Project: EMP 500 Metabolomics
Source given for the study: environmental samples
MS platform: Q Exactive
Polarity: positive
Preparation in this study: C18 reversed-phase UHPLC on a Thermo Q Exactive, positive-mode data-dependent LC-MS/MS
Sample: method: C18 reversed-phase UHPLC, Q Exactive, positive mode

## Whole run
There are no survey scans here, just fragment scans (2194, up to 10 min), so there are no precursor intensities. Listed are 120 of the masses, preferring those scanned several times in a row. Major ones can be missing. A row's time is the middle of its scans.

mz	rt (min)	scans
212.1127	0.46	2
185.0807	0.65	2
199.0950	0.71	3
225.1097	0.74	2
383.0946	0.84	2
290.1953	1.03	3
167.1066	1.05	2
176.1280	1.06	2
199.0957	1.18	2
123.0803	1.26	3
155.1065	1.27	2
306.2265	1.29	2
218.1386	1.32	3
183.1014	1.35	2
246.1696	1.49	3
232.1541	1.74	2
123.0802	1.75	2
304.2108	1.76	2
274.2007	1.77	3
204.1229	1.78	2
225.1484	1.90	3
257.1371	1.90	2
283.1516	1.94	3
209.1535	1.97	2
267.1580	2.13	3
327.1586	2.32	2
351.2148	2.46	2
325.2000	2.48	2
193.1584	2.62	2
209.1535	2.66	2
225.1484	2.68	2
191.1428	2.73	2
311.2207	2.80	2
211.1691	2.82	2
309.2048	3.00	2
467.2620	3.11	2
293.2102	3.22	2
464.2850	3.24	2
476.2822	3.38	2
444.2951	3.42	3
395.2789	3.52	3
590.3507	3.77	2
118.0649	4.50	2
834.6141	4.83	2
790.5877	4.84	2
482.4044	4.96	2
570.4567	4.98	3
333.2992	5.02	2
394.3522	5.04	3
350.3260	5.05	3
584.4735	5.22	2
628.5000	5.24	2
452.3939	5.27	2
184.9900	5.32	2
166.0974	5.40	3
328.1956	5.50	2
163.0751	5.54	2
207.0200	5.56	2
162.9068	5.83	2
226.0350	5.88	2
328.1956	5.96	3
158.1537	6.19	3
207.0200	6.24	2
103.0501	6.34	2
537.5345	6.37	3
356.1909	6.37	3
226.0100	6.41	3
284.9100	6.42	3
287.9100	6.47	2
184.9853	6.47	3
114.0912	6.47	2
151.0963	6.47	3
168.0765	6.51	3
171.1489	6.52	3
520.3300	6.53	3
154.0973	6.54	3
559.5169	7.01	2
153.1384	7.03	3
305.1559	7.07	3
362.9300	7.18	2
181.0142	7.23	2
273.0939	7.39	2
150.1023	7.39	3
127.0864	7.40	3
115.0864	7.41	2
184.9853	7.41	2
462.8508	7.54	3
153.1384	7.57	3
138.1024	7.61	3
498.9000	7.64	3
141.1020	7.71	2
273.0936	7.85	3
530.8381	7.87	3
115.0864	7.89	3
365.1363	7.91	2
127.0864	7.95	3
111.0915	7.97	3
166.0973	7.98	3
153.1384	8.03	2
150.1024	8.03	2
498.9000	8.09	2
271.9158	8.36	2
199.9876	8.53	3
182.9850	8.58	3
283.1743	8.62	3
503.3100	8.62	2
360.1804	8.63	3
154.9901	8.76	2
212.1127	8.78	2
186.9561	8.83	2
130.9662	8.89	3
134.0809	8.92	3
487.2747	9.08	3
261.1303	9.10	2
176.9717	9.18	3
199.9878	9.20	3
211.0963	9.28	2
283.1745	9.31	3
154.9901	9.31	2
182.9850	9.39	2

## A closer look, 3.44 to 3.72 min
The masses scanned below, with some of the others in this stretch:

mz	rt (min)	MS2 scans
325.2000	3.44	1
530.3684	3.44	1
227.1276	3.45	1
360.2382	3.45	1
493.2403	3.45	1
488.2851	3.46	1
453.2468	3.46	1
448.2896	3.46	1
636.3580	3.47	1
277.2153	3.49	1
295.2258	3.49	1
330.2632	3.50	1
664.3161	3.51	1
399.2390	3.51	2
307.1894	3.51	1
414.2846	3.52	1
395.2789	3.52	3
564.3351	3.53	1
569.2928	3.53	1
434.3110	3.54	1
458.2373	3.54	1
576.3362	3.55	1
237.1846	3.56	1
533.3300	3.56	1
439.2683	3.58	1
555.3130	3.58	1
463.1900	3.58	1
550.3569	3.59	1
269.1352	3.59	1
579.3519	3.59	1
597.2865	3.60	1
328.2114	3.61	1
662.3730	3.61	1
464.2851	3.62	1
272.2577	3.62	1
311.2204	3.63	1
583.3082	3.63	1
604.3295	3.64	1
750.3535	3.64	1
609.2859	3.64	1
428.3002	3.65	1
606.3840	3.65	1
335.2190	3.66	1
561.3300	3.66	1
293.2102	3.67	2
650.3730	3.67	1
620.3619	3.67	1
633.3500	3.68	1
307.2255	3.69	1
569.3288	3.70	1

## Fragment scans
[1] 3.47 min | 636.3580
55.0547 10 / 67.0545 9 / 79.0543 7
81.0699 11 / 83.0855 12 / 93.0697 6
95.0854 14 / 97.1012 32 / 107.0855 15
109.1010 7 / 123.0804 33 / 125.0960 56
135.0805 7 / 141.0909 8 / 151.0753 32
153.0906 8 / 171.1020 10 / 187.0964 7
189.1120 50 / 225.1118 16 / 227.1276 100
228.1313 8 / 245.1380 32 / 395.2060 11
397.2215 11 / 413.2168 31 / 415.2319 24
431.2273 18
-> Ion formula probably C30H54NO13+.

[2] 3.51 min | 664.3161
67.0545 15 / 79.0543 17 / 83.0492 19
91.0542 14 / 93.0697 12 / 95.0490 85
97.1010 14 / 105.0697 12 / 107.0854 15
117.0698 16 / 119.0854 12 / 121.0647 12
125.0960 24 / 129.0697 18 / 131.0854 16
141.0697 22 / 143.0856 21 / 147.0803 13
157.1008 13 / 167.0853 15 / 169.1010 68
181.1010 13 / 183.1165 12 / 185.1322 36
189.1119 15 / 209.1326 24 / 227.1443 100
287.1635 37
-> Likely formula C30H46O15 ([M+NH4]+, ion C30H50NO15+).

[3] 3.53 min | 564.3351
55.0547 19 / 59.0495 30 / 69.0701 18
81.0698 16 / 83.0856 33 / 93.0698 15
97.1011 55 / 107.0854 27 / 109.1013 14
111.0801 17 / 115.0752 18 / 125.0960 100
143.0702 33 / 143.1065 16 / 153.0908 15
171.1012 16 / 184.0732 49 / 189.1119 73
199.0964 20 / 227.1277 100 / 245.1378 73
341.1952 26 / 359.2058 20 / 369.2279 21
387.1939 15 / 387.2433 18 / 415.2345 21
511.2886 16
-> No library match. Ranked ion formulas (unconfirmed): C31H50NO6S+ 0.18; C27H50NO11+ 0.10. Low-mass fragments fit 143.0702 C7H11O3+, 125.0960 C8H13O+, 97.1011 C7H13+, 83.0856 C6H11+, 59.0495 C3H7O+.

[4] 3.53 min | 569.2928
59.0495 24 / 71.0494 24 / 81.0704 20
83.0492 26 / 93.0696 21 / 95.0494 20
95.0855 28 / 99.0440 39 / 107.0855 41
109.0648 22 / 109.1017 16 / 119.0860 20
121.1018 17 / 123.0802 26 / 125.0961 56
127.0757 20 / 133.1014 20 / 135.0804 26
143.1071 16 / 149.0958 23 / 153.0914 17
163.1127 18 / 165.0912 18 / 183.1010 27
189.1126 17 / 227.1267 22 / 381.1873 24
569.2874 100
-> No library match. Ranked ion formulas (unconfirmed): C33H45O6S+ 0.29; C27H46NaO11+ 0.28; C29H45O11+ 0.10. Low-mass fragments fit 125.0961 C8H13O+, 107.0855 C8H11+, 99.0440 C5H7O2+, 95.0855 C7H11+, 83.0492 C5H7O+.

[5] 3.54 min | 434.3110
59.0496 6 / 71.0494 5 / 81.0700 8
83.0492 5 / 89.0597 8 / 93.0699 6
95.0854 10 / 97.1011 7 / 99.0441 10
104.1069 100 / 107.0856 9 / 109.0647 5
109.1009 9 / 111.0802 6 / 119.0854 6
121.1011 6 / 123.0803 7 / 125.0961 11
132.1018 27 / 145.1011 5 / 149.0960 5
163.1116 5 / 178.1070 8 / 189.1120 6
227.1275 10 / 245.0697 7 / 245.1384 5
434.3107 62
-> Ion formula probably C22H44NO7+. This ion alone may not settle the call.

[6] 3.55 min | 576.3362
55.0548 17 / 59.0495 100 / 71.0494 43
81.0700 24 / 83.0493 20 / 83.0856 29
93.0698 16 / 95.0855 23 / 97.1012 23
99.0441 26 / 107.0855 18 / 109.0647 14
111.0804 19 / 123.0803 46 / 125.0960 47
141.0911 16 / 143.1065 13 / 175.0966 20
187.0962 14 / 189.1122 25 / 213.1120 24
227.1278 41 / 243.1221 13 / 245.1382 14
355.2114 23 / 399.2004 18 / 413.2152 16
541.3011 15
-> Ion formula probably C28H50NO11+.

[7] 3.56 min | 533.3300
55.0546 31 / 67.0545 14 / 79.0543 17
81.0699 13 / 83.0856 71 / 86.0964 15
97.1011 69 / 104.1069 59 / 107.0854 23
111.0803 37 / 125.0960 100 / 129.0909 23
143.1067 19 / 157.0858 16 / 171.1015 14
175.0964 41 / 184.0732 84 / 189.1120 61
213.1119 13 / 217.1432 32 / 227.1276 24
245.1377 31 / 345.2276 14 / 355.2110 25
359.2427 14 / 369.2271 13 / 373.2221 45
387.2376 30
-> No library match. No confident formula. Low-mass fragments fit 125.0960 C8H13O+, 111.0803 C7H11O+, 104.1069 C5H14NO+, 97.1011 C7H13+, 83.0856 C6H11+.

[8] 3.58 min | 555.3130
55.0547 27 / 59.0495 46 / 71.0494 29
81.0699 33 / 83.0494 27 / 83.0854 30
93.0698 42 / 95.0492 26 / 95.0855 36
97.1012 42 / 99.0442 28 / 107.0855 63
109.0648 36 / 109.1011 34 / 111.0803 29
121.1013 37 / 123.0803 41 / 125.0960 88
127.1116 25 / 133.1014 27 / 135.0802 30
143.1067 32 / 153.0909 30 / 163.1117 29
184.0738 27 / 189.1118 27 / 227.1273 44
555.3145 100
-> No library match. Ranked ion formulas (unconfirmed): C27H48NaO10+ 0.28. Low-mass fragments fit 125.0960 C8H13O+, 107.0855 C8H11+, 97.1012 C7H13+, 93.0698 C7H9+, 59.0495 C3H7O+.

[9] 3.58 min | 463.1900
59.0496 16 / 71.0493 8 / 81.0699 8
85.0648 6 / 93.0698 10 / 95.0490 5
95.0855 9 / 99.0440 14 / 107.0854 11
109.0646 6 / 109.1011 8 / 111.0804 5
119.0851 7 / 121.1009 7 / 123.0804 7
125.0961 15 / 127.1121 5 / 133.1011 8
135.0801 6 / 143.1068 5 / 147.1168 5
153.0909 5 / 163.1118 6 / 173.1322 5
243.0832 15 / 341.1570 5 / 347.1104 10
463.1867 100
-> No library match. Ranked ion formulas (unconfirmed): C23H31N2O6S+ 0.18. Low-mass fragments fit 125.0961 C8H13O+, 107.0854 C8H11+, 99.0440 C5H7O2+, 93.0698 C7H9+, 59.0496 C3H7O+.

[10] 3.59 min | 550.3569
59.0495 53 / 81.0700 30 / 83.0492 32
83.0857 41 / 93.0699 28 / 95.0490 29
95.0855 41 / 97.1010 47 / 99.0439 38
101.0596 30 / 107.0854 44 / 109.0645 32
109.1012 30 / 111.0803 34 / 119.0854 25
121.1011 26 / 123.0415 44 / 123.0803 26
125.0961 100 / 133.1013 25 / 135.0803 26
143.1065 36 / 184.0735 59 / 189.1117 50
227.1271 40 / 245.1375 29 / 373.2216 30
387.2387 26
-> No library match. No confident formula. Low-mass fragments fit 125.0961 C8H13O+, 107.0854 C8H11+, 97.1010 C7H13+, 83.0857 C6H11+, 59.0495 C3H7O+.

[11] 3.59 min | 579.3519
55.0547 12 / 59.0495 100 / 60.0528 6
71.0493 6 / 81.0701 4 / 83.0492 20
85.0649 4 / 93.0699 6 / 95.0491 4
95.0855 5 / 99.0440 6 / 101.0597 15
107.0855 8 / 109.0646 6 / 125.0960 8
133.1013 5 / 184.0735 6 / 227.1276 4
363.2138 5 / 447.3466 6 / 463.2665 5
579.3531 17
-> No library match. Ranked ion formulas (unconfirmed): C32H51O9+ 0.77. Low-mass fragments fit 125.0960 C8H13O+, 101.0597 C5H9O2+, 83.0492 C5H7O+, 59.0495 C3H7O+, 55.0547 C4H7+.

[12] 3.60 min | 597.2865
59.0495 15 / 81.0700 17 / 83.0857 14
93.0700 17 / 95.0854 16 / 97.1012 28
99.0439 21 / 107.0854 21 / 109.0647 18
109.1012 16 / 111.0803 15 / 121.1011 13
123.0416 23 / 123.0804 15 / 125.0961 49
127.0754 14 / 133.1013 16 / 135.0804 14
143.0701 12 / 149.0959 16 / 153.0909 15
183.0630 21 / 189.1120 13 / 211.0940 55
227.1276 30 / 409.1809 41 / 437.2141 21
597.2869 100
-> Ion formula probably C28H46NaO12+.

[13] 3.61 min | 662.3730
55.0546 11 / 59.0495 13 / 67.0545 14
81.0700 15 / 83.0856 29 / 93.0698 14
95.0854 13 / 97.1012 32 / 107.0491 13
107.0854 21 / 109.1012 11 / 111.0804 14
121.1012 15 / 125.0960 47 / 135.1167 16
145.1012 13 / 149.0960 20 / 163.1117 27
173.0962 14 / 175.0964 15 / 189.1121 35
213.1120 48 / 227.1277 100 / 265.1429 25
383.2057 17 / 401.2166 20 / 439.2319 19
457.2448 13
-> Ion formula probably C32H56NO13+.

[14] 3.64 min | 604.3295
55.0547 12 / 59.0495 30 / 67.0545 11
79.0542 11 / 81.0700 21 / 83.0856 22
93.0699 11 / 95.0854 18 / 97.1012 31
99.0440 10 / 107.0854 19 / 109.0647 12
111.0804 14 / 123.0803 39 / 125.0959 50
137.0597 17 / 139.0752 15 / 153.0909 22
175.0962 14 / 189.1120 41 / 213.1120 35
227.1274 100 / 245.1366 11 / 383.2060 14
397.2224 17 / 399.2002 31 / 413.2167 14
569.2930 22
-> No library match. Ranked ion formulas (unconfirmed): C29H50NO12+ 0.18. Neutral losses: H2O + NH3 to 569.2930. Low-mass fragments fit 125.0959 C8H13O+, 123.0803 C8H11O+, 97.1012 C7H13+, 83.0856 C6H11+, 59.0495 C3H7O+.

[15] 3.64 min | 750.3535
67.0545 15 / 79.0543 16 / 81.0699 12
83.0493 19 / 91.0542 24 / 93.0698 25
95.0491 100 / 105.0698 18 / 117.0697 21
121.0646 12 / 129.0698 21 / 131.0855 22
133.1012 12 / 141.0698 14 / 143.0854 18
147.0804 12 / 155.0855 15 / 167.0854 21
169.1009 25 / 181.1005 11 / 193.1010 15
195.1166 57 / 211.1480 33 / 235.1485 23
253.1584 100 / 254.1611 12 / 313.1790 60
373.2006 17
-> Likely formula C34H52O17 ([M+NH4]+, ion C34H56NO17+).

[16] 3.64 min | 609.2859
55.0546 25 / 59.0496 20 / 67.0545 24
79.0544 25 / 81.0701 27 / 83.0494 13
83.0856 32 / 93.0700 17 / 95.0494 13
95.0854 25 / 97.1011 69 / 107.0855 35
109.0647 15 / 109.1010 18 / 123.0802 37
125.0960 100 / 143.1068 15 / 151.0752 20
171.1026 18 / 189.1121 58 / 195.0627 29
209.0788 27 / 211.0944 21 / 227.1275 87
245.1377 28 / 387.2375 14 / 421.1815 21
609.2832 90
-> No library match. Ranked ion formulas (unconfirmed): C29H46NaO12+ 0.18. Low-mass fragments fit 125.0960 C8H13O+, 123.0802 C8H11O+, 107.0855 C8H11+, 97.1011 C7H13+, 83.0856 C6H11+.

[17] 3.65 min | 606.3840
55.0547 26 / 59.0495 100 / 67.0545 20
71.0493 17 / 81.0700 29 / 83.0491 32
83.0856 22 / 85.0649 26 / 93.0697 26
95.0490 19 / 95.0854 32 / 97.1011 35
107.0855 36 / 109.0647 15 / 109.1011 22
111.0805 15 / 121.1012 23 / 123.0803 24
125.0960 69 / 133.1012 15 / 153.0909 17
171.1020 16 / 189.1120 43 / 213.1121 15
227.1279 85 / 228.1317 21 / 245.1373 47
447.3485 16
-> Ion formula probably C30H56NO11+. This ion alone may not settle the call.

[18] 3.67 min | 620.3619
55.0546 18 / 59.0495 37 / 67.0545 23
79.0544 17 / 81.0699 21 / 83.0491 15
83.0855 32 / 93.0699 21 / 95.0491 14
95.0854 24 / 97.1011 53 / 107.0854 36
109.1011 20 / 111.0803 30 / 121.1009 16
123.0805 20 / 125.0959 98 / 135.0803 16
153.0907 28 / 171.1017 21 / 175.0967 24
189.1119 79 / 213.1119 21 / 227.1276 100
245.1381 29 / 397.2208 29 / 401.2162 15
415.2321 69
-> Ion formula probably C30H54NO12+.

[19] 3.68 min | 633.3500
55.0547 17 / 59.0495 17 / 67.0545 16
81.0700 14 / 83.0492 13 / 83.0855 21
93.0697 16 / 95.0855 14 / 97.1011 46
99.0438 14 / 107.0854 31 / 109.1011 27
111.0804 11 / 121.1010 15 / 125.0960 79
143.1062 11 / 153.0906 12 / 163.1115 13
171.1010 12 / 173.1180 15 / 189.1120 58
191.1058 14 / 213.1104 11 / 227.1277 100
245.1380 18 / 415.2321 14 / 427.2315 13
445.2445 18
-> Ion formula probably C31H53O13+. This ion alone may not settle the call.

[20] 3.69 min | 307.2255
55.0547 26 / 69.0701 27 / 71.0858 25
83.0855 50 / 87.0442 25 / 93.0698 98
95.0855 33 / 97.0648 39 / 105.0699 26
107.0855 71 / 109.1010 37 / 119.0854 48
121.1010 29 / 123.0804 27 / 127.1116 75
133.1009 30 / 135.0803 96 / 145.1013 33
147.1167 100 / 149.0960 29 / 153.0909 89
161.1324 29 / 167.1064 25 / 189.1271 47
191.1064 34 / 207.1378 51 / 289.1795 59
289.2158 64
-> Likely formula C19H30O3 ([M+H]+, ion C19H31O3+).

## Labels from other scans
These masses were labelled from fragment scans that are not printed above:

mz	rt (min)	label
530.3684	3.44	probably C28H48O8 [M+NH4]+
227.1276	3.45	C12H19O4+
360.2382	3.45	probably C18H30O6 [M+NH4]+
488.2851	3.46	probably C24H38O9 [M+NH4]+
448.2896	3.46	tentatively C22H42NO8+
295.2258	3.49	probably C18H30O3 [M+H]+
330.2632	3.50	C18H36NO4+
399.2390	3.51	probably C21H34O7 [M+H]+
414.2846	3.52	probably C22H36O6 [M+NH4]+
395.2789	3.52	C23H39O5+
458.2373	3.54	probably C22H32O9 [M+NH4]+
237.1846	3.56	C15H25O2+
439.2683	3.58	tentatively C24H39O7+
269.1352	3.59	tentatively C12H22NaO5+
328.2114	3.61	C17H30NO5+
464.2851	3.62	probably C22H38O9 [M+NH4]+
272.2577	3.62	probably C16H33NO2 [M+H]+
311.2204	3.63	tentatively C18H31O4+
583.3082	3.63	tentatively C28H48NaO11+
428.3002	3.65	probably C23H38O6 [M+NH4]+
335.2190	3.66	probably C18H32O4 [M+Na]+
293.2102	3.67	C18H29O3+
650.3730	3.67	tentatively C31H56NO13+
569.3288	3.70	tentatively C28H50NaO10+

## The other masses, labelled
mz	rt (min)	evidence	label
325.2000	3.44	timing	probably [M+H-H2O]+ of the molecule that gives 360.2382 (C18H30O6)
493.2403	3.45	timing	probably [M+Na]+ of the molecule that gives 488.2851 (C24H38O9)
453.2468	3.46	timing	probably [M+H-H2O]+ of the molecule that gives 488.2851 (C24H38O9)
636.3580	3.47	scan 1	tentatively C30H54NO13+
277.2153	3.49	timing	probably [M+H-H2O]+ of the molecule that gives 295.2258 (C18H30O3)
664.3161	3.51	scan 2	probably C30H46O15 [M+NH4]+
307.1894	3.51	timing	probably [M+H-2H2O]+ of the molecule that gives 360.2382 (C18H30O6)
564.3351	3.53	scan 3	unlabelled
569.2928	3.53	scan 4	unlabelled
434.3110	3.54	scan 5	tentatively C22H44NO7+
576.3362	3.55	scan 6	tentatively C28H50NO11+
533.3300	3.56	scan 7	unlabelled
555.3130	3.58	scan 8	unlabelled
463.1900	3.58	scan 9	unlabelled
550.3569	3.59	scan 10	unlabelled
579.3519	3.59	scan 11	unlabelled
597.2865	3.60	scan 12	tentatively C28H46NaO12+
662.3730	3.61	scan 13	tentatively C32H56NO13+
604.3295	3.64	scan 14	unlabelled
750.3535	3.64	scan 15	probably C34H52O17 [M+NH4]+
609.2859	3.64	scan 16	unlabelled
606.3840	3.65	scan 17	tentatively C30H56NO11+
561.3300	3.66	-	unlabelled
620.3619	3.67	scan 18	tentatively C30H54NO12+
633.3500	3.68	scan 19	tentatively C31H53O13+
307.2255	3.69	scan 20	probably C19H30O3 [M+H]+

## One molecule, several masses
- At 3.45 min, 3 masses probably come from one molecule, C18H30O6: 360.2382 [M+NH4]+, 325.2000 [M+H-H2O]+ and 307.1894 [M+H-2H2O]+.
- At 3.46 min, 3 masses probably come from one molecule, C24H38O9: 488.2851 [M+NH4]+, 493.2403 [M+Na]+ and 453.2468 [M+H-H2O]+.
- At 3.49 min, 2 masses probably come from one molecule, C18H30O3: 295.2258 [M+H]+ and 277.2153 [M+H-H2O]+.